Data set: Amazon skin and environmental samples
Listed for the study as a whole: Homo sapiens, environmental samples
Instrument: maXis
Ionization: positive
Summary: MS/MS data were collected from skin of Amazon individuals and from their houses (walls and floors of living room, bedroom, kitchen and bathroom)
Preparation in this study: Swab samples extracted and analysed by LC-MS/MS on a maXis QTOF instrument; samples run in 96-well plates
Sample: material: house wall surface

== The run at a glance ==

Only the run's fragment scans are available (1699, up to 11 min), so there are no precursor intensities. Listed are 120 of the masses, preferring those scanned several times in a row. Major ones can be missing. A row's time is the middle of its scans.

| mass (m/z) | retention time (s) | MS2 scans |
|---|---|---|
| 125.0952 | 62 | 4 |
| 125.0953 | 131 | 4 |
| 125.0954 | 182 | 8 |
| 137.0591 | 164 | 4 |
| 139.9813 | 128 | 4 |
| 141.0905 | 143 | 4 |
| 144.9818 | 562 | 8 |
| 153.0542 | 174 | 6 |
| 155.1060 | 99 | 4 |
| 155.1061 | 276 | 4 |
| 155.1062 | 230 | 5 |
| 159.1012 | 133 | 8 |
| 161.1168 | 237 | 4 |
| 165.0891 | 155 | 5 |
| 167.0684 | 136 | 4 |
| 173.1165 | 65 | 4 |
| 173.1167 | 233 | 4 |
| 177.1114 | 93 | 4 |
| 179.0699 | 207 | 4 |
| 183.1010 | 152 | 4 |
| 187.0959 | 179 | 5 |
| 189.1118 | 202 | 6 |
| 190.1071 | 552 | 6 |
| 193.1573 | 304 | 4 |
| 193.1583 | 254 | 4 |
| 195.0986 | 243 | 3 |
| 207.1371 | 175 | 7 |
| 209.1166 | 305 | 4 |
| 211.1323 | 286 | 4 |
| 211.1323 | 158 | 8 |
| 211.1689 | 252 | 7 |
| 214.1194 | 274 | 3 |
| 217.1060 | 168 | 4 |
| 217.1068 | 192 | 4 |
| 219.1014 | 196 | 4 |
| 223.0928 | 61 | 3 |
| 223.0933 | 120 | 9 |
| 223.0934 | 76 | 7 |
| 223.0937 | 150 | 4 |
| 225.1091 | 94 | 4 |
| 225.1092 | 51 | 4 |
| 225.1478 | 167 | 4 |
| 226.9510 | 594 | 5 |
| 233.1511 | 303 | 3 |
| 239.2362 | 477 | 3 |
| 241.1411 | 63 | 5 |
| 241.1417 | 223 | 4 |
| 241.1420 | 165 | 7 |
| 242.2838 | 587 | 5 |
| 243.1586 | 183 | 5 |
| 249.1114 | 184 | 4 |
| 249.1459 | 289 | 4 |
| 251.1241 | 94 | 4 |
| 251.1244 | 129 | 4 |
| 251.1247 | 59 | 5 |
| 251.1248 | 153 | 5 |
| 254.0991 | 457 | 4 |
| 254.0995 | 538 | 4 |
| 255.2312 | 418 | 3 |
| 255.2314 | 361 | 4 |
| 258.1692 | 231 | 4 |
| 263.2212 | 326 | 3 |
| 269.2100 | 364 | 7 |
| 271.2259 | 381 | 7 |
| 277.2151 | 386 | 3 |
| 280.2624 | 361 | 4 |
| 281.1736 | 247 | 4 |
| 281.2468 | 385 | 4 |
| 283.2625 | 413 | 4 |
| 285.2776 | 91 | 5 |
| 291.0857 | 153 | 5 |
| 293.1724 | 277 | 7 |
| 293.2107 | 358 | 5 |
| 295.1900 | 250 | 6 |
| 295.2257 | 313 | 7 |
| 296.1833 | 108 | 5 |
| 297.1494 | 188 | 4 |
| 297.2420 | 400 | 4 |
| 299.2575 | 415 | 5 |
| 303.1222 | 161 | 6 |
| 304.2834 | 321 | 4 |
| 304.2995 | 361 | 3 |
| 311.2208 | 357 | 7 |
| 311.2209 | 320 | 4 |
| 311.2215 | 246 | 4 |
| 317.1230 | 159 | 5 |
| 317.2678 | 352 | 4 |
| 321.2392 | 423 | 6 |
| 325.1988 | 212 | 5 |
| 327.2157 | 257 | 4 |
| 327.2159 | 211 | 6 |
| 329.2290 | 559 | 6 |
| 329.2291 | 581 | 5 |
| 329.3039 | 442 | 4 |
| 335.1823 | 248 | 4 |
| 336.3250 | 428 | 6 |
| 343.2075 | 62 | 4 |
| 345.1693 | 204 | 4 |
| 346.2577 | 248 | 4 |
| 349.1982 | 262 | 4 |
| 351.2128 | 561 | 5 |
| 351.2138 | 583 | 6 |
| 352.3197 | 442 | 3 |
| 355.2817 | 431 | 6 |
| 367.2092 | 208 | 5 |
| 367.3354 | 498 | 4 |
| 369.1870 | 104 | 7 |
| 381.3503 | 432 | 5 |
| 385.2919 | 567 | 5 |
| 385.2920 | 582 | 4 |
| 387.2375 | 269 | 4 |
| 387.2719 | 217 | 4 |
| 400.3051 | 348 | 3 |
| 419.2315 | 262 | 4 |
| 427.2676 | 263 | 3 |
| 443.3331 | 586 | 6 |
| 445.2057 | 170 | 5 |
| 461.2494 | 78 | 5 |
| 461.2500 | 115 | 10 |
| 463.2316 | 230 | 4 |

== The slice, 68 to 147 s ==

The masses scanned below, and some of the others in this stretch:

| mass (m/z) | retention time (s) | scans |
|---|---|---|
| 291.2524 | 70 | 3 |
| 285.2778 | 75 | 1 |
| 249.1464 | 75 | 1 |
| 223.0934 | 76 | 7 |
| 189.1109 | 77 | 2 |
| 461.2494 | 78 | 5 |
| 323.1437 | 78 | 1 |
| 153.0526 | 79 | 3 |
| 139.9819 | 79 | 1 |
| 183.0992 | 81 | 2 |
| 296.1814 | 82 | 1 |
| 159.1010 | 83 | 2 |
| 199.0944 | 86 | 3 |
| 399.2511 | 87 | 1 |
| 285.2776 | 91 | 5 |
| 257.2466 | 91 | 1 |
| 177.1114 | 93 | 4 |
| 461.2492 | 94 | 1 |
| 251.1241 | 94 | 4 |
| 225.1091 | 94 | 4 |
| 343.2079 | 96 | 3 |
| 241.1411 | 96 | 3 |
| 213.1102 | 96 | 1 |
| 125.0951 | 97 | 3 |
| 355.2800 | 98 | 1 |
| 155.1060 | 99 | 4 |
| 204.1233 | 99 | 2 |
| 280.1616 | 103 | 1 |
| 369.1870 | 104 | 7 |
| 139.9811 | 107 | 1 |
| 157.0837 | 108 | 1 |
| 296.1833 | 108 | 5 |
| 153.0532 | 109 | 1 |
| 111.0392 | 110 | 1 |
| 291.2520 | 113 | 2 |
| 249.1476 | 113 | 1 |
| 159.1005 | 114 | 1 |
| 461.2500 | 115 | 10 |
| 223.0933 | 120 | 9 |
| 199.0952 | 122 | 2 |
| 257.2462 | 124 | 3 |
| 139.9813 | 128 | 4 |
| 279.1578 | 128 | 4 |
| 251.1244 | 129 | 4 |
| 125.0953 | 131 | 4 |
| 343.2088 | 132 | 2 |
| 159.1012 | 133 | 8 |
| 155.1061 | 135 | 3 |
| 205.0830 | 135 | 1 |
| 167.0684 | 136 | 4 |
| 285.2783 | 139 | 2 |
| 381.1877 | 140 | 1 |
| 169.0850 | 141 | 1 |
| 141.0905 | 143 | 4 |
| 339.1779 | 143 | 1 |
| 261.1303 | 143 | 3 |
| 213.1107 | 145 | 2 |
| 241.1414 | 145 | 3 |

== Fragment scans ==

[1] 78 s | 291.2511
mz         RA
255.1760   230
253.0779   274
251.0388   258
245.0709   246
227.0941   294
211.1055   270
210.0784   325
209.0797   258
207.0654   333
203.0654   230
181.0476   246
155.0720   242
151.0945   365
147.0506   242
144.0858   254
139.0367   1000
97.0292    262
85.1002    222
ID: By mass alone: 85.1002 C6H13+.

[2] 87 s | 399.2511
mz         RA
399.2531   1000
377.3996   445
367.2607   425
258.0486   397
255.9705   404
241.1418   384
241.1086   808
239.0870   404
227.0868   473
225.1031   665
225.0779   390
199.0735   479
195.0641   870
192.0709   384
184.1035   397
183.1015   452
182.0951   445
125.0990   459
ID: Ion formula probably C18H40O7P+. This spectrum alone may not be enough to confirm it. Much of the strong signal is not assigned to this ion.

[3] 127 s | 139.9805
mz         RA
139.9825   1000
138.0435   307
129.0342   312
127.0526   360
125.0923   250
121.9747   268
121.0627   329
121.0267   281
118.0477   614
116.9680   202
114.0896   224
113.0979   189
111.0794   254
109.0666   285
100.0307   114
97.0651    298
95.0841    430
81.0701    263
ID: No confident match or formula.

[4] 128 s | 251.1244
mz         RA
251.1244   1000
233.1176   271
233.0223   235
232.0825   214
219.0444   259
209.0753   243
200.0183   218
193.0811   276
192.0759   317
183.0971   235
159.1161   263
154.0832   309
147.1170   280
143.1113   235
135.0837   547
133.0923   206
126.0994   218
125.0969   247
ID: Ion formula probably C12H20NaO4+. This scan alone may not settle the call. Much of the strong signal is not assigned to this ion.

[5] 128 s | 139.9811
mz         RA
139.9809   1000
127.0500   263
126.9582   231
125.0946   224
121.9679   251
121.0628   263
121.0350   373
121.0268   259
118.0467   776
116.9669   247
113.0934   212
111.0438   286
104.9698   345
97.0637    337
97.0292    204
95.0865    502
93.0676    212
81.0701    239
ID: No annotation.

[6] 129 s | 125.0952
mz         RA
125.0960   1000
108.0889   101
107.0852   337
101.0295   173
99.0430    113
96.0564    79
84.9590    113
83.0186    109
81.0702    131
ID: Ion C8H13O+, likely [M+H]+ of C8H12O; structure open.

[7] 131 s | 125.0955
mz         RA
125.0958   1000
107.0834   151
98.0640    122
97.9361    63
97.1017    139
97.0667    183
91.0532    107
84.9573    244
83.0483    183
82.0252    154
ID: Ion formula probably C8H13O+.

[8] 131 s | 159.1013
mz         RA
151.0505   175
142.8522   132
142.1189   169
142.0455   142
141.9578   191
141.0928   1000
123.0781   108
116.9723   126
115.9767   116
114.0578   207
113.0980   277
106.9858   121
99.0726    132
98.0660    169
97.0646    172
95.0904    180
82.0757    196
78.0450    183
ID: Ion formula probably C8H15O3+. Much of the strong signal is not assigned to this ion.

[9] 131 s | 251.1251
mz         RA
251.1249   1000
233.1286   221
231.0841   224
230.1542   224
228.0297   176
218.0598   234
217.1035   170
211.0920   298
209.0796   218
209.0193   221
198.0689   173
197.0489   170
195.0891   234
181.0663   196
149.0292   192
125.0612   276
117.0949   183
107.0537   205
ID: Ion formula probably C12H20NaO4+. This scan alone may not settle the call. Much of the strong signal is not assigned to this ion.

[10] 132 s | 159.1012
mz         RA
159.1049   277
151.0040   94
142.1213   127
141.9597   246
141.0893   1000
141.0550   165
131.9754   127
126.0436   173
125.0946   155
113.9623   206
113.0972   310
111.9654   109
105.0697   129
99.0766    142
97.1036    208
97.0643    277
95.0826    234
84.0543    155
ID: Ion formula C8H15O3+; adduct and structure open.

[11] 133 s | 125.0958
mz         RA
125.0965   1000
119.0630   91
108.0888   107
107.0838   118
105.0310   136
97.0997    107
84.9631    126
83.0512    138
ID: Ion formula probably C8H13O+. This scan alone may not settle the call.

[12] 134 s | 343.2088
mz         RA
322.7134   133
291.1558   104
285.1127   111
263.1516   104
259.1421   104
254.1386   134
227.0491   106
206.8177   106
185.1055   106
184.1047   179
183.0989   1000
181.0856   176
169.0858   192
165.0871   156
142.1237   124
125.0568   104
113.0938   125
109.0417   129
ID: Ion formula probably C16H32NaO6+. This scan alone may not settle the call.

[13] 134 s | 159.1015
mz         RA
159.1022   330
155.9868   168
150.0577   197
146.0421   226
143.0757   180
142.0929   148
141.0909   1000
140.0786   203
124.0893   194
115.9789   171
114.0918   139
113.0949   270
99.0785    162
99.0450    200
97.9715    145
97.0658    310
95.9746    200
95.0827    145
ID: Ion C8H15O3+, likely [M+H]+ of C8H14O3; structure open.

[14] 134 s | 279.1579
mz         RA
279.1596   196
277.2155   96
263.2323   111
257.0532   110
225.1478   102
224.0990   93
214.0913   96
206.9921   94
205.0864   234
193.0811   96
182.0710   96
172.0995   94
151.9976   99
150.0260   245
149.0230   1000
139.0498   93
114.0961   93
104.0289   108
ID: Ion C16H23O4+, likely [M+H]+ of C16H22O4; structure open. This scan alone may not settle the call.
Annotated peaks: 279.1596 C16H23O4+ precursor; 225.1478 C13H21O3+ (C3H2O lost); 205.0864 C12H13O3+ (C4H10O lost); 149.0230 C8H5O3+

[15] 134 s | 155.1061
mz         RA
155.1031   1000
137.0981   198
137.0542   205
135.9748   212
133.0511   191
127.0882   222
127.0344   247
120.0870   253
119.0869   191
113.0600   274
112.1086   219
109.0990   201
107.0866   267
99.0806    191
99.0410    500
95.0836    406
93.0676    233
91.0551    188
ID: Neutral losses: C3H6 to 113.0600, C2H4O2 to 95.0836.

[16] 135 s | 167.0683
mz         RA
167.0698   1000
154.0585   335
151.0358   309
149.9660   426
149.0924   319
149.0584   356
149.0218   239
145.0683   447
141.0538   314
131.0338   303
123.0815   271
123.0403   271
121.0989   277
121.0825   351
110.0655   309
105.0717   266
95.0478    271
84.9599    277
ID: Neutral losses: H2O to 149.0584.

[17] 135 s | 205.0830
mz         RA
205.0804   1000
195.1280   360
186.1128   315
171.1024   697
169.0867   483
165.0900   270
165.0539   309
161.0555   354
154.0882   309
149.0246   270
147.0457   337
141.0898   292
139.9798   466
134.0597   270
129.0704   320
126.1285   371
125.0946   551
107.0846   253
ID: Not annotated.

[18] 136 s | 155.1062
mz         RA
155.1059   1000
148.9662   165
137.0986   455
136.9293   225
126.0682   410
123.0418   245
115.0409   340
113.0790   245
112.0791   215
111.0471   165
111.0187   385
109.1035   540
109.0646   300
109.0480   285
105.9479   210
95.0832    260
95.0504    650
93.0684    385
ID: Ion formula probably C9H15O2+.

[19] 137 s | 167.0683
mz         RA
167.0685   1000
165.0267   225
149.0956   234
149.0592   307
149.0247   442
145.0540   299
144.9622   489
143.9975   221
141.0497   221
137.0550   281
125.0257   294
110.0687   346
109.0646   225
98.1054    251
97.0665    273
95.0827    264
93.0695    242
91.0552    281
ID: By mass alone: 93.0695 C7H9+.

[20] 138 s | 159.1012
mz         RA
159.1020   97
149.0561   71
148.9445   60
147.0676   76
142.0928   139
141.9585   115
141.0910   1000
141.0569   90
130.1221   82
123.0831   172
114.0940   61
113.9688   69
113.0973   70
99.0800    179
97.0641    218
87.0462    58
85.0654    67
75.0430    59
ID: Ion formula C8H15O3+; adduct and structure open.
Annotated peaks: 159.1020 C8H15O3+ precursor; 141.0910 C8H13O2+ (H2O lost); 99.0800 C6H11O+ (C2H4O2 lost); 97.0641 C6H9O+ (C2H6O2 lost); 85.0654 C5H9O+ (C3H6O2 lost); 75.0430 C3H7O2+ (C5H8O lost)

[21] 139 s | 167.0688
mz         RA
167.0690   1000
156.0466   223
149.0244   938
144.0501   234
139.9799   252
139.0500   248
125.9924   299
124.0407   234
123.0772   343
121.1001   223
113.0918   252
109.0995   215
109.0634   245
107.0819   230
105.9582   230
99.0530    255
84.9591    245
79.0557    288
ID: By mass alone: 139.0500 C6H7N2O2+.

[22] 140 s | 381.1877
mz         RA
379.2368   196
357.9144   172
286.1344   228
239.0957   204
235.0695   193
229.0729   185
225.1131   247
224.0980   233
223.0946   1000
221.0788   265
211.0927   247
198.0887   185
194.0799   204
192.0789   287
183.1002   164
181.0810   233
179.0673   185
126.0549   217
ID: No annotation.

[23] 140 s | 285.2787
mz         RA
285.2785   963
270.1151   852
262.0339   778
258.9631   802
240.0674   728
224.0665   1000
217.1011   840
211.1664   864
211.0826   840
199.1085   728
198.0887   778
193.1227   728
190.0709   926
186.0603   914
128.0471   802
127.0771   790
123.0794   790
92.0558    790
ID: Ion formula probably C18H37O2+. Much of the strong signal is not assigned to this ion.

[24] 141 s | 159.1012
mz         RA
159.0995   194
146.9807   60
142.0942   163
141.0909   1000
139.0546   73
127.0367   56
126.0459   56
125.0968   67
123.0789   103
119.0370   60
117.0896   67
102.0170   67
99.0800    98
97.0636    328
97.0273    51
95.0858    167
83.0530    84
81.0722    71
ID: Ion formula C8H15O3+; adduct and structure open.
Annotated peaks: 141.0909 C8H13O2+ (H2O lost); 99.0800 C6H11O+ (C2H4O2 lost); 95.0858 C7H11+ (CH2O2 + H2O lost)

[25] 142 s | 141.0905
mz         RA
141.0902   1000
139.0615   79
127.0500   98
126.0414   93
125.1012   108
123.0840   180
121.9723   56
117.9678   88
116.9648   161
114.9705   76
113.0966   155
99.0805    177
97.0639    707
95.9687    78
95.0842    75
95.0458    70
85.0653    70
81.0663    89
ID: Ion formula probably C8H13O2+.

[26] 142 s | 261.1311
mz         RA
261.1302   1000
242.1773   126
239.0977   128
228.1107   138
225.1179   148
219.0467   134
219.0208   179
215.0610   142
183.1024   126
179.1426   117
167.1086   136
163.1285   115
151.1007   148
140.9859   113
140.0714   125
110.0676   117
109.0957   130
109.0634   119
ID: Ion formula probably C10H22NaO6+. This ion alone may not settle the call. Much of the strong signal is not assigned to this ion.

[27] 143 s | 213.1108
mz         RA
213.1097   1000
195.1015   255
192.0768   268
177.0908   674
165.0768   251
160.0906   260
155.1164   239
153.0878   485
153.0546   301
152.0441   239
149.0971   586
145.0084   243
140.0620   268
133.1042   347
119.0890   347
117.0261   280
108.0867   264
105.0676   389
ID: No annotation.

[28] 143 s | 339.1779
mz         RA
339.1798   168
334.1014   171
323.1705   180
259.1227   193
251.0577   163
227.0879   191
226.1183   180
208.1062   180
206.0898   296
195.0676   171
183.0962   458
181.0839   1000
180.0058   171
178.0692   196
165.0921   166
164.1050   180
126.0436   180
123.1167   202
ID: By mass alone: 123.1167 C9H15+.

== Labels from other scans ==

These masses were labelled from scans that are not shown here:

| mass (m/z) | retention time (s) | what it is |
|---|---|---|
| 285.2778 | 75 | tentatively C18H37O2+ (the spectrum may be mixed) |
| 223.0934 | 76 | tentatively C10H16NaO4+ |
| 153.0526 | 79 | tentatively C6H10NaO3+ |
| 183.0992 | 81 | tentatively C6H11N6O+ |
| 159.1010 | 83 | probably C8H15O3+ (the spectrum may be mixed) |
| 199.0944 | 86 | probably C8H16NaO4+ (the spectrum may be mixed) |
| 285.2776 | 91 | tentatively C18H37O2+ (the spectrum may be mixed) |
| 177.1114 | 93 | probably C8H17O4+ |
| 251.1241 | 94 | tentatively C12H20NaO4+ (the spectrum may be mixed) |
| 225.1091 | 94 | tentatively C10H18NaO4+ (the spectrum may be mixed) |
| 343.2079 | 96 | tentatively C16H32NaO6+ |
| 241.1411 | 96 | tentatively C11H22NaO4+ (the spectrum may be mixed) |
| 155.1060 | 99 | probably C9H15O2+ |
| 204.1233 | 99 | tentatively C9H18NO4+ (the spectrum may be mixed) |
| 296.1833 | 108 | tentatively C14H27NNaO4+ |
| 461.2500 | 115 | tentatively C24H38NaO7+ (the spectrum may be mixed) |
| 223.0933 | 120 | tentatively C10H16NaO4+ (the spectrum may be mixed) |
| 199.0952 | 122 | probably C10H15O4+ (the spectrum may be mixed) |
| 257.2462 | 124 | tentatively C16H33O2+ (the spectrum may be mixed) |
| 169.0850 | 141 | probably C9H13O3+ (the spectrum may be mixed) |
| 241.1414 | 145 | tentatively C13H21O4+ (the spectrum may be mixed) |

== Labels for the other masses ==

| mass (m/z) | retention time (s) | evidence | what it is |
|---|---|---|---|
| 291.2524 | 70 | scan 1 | not assigned |
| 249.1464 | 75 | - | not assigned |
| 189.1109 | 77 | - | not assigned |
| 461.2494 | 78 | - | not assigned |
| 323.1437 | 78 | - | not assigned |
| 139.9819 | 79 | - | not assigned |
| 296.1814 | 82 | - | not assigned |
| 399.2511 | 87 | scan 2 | tentatively C18H40O7P+ (the spectrum may be mixed) |
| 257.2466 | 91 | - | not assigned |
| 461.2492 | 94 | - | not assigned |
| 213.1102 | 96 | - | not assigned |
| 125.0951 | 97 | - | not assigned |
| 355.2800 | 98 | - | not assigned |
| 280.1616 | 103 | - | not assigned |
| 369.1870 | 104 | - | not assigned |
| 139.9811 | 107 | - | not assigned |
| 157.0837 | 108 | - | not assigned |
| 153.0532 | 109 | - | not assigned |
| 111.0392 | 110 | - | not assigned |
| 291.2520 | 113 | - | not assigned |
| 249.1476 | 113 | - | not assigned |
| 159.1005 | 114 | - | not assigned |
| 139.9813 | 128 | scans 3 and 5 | not assigned |
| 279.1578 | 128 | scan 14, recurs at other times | probably C16H22O4 [M+H]+ (perhaps background, or a peak's tail) |
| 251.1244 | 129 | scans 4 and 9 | tentatively C12H20NaO4+ (the spectrum may be mixed) |
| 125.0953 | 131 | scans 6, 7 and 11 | probably C8H12O [M+H]+ |
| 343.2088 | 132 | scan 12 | tentatively C16H32NaO6+ |
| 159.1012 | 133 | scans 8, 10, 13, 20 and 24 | probably C8H14O3 [M+H]+ |
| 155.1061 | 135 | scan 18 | tentatively C9H15O2+ |
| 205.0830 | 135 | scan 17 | not assigned |
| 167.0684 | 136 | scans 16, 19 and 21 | not assigned |
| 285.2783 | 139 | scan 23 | tentatively C18H37O2+ (the spectrum may be mixed) |
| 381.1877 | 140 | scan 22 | not assigned |
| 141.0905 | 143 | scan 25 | tentatively C8H13O2+ |
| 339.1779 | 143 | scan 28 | not assigned |
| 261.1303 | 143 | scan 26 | tentatively C10H22NaO6+ (the spectrum may be mixed) |
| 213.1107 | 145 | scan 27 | not assigned |